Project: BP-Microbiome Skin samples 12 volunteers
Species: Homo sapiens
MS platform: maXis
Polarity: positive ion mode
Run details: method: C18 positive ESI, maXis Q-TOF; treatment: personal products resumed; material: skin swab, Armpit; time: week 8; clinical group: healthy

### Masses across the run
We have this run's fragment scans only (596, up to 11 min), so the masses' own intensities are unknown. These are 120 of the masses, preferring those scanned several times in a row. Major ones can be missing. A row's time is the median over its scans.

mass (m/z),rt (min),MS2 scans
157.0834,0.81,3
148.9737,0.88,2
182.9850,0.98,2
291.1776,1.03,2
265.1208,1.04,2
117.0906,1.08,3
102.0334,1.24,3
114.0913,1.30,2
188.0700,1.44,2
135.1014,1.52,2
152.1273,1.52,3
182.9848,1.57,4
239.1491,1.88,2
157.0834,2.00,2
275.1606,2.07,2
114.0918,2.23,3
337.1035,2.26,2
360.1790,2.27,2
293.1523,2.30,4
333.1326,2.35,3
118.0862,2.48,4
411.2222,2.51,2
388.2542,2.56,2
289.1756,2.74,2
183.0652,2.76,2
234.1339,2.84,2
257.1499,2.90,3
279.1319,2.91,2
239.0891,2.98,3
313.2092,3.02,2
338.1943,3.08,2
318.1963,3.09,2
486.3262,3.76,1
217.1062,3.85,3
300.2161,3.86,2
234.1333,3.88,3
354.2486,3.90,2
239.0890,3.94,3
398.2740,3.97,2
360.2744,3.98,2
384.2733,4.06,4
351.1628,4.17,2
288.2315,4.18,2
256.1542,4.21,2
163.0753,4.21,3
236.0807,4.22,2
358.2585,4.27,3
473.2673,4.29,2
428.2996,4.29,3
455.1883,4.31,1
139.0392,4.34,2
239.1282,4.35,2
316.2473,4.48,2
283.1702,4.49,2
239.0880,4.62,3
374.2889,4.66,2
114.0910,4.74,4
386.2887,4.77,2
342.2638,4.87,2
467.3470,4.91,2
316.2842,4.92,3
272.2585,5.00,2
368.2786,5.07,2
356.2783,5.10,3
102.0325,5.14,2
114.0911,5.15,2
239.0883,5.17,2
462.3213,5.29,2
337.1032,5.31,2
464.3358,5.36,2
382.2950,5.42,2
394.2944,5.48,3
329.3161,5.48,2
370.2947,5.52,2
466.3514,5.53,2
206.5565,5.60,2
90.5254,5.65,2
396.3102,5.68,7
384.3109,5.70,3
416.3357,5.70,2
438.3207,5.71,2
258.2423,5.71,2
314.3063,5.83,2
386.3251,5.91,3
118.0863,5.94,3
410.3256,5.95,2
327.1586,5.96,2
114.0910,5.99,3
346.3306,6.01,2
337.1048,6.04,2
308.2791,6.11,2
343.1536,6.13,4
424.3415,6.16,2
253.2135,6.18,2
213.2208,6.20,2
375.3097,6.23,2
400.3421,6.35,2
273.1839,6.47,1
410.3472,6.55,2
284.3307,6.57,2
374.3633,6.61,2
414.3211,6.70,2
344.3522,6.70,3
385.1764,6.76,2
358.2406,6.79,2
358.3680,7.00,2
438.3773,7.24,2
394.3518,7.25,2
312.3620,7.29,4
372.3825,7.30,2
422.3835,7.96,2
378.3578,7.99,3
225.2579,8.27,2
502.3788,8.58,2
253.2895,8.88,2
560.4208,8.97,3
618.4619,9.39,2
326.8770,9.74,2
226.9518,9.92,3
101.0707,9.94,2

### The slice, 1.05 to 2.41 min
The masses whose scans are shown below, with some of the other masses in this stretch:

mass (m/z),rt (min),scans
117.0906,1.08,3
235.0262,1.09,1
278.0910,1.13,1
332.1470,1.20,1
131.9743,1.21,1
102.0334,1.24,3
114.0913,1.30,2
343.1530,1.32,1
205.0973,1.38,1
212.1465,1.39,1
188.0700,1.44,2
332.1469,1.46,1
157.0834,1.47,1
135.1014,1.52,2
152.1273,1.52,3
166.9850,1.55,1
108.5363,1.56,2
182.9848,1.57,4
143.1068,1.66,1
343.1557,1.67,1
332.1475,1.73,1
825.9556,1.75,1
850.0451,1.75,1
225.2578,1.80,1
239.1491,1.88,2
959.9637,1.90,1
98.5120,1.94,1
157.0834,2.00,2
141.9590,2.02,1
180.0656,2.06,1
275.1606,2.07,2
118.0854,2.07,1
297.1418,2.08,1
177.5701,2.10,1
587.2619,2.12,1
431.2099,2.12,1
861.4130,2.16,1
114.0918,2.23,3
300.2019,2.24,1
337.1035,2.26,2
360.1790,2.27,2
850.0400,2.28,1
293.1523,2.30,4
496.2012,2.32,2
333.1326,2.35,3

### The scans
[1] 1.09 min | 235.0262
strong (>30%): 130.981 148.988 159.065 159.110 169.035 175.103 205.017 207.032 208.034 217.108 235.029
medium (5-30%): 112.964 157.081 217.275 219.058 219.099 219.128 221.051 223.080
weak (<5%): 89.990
Mass differences fit CO to 207.032, CH2O to 205.017.

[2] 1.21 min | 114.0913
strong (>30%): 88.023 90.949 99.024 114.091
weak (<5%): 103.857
The ion is C6H12NO+.

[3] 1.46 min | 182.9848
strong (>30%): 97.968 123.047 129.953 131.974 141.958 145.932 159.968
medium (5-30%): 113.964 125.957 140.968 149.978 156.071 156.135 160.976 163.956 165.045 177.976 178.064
Reads as inorganic or metal-containing ion. A better scan would help confirm this.

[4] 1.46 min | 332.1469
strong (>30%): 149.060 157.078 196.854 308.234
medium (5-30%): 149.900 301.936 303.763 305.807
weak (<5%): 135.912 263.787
Best ion formula, uncertain: C18H22NO5+. A better scan would help confirm this. Some main peaks are unassigned, so the spectrum may be mixed.

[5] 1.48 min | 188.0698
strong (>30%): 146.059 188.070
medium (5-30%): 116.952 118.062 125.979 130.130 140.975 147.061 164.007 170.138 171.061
Best ion formula, uncertain: C11H10NO2+.

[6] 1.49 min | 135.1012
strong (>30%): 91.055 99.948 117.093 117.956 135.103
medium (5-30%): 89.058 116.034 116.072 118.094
Best ion formula, uncertain: C6H15O3+. Some main peaks are unassigned, so the spectrum may be mixed.

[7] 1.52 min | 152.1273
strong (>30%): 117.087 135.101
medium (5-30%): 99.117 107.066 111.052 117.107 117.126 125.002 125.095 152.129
The ion is C6H18NO3+. A better scan would help confirm this.

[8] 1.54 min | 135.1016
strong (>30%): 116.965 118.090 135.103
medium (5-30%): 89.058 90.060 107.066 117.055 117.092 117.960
Likely formula C6H14O3 ([M+H]+, ion C6H15O3+). Some main peaks are unassigned, so the spectrum may be mixed.

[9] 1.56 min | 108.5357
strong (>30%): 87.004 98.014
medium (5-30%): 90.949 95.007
Reads as inorganic or metal-containing ion. A better scan would help confirm this.

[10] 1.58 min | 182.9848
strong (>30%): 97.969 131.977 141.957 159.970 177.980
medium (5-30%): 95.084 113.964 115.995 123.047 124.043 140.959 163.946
Reads as inorganic or metal-containing ion.

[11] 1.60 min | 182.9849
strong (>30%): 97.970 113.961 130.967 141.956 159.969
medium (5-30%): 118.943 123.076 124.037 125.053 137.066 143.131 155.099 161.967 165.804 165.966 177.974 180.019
Reads as inorganic or metal-containing ion. A better scan would help confirm this.

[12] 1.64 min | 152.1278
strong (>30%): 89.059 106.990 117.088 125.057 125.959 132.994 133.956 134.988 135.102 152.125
Appears at about the same time as scan 8, and together they fit one molecule, C6H14O3, as [M+H]+ there and [M+NH4]+ here. The ion is then C6H18NO3+.

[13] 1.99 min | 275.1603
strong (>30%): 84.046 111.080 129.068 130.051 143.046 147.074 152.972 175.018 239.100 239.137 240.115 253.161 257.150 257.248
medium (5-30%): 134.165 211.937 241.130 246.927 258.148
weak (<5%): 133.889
Best ion formula, uncertain: C12H23N2O5+. A better scan would help confirm this.

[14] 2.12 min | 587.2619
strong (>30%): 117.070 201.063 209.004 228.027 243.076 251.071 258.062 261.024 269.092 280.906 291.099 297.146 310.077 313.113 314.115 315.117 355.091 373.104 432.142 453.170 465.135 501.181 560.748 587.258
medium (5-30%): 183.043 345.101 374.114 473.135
Small ions: 117.070 C9H9+.

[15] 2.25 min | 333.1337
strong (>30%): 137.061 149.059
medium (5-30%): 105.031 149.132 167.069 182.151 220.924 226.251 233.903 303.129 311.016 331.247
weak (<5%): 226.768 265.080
Best ion formula, uncertain: C18H21O6+. A better scan would help confirm this.
Peak assignments: 137.061 C8H9O2+ | 149.059 C9H9O2+ | 149.132 C11H17+ | 167.069 C9H11O3+

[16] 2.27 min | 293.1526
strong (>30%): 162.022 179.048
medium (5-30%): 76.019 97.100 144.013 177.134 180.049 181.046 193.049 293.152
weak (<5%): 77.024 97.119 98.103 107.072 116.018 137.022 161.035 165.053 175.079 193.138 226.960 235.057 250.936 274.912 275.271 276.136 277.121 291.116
[M+H]+ of C12H24N2O4S; probably S-(1-hydroxy-3-methylhexan-3-yl)-cysteinylglycine, CCCC(C)(CCO)SCC(N)C(=O)NCC(=O)O or a near isomer. Likely class: Carboxylic acids and derivatives.
Peak assignments: 97.100 C7H13+ | 116.018 C4H6NOS+ | 137.022 C7H5O3+ | 144.013 C5H6NO2S+ | 162.022 C5H8NO3S+ | 175.079 C8H15O2S+ | 179.048 C5H11N2O3S+ | 193.138 C8H21N2OS+ | 277.121 C11H21N2O4S+ | 293.152 C12H25N2O4S+ precursor

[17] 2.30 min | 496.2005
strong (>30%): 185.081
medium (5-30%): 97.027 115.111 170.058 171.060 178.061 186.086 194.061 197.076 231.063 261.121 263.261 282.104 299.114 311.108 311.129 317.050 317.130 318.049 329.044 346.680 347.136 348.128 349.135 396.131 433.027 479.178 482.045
Likely formula C20H30O13 ([M+NH4]+, ion C20H34NO13+). A better scan would help confirm this.
Peak assignments: 115.111 C7H15O+ | 185.081 C9H13O4+ | 194.061 C13H8NO+ | 231.063 C13H11O4+ | 299.114 C14H19O7+ | 348.128 C14H22NO9+ | 349.135 C11H25O12+ | 396.131 C18H22NO9+ | 479.178 C20H31O13+

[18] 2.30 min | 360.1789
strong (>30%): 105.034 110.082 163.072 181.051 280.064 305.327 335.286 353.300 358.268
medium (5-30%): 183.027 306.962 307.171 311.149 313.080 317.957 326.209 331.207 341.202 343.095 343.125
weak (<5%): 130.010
Best ion formula, uncertain: C20H26NO5+. A better scan would help confirm this. Some main peaks are unassigned, so the spectrum may be mixed.

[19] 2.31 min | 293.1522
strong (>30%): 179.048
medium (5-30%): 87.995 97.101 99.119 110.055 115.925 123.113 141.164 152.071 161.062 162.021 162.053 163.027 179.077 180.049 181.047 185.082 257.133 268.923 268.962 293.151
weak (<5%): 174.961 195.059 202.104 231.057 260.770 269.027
Tentatively S-(1-hydroxy-3-methylhexan-3-yl)-cysteinylglycine, CCCC(C)(CCO)SCC(N)C(=O)NCC(=O)O or a related isomer (C12H24N2O4S, [M+H]+).
Peak assignments: 97.101 C7H13+ | 141.164 C10H21+ | 152.071 C8H10NO2+ | 161.062 C7H13O2S+ | 162.021 C5H8NO3S+ | 179.048 C5H11N2O3S+ | 185.082 C9H13O4+ | 257.133 C12H21N2O2S+ | 293.151 C12H25N2O4S+ precursor

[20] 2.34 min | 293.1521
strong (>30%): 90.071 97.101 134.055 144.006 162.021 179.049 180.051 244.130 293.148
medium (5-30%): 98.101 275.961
Best ion formula, uncertain: C12H25N2O4S+. A better scan would help confirm this. Some main peaks are unassigned, so the spectrum may be mixed.

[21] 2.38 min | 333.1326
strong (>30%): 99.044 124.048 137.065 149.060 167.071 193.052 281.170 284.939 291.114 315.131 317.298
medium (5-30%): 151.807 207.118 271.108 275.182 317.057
Best ion formula, uncertain: C18H21O6+. A better scan would help confirm this. Some main peaks are unassigned, so the spectrum may be mixed.

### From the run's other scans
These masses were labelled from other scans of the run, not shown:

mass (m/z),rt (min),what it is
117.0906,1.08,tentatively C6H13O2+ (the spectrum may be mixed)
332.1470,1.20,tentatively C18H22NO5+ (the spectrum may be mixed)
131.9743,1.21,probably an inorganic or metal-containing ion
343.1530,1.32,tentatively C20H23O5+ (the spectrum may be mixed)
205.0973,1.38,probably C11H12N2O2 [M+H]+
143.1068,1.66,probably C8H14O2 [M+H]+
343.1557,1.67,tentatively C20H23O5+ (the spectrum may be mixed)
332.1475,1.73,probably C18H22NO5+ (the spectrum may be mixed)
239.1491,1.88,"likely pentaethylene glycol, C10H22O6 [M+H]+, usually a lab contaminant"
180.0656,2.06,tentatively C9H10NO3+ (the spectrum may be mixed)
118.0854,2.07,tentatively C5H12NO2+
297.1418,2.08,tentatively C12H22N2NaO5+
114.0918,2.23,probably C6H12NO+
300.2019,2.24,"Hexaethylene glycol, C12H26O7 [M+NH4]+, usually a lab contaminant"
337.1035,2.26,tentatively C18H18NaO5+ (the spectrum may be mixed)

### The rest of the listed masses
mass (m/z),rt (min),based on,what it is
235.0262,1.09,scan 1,unassigned
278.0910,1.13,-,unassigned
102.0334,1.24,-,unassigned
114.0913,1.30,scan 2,probably C6H12NO+
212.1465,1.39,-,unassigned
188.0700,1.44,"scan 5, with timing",probably [M+H-NH3]+ of the molecule that gives 205.0973 (C11H12N2O2)
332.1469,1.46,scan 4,tentatively C18H22NO5+ (the spectrum may be mixed)
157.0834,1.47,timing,probably [M+Na]+ of the molecule that gives 135.1014 (C6H14O3)
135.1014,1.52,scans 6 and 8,probably C6H14O3 [M+H]+ (the spectrum may be mixed)
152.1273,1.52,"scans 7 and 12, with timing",probably [M+NH4]+ of the molecule that gives 135.1014 (C6H14O3)
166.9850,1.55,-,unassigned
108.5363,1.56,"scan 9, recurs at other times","probably an inorganic or metal-containing ion (perhaps background, or a peak's tail)"
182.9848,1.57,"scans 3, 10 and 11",probably an inorganic or metal-containing ion
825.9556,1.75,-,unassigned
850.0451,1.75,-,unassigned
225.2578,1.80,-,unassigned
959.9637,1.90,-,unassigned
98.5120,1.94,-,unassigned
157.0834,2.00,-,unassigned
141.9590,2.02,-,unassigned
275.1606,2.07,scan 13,tentatively C12H23N2O5+
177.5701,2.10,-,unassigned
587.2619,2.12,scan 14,unassigned
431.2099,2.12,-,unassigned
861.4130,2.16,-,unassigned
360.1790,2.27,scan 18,tentatively C20H26NO5+ (the spectrum may be mixed)
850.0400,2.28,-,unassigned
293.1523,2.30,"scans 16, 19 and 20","likely S-(1-hydroxy-3-methylhexan-3-yl)-cysteinylglycine or an isomer, C12H24N2O4S [M+H]+"
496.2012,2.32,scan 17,probably C20H30O13 [M+NH4]+
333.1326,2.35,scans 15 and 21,tentatively C18H21O6+

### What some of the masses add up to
- At 1.38 min, 2 masses probably come from one molecule, C11H12N2O2: 205.0973 [M+H]+ and 188.0700 [M+H-NH3]+.
- At 1.52 min, 3 masses probably come from one molecule, C6H14O3: 135.1014 [M+H]+, 157.0834 [M+Na]+ and 152.1273 [M+NH4]+.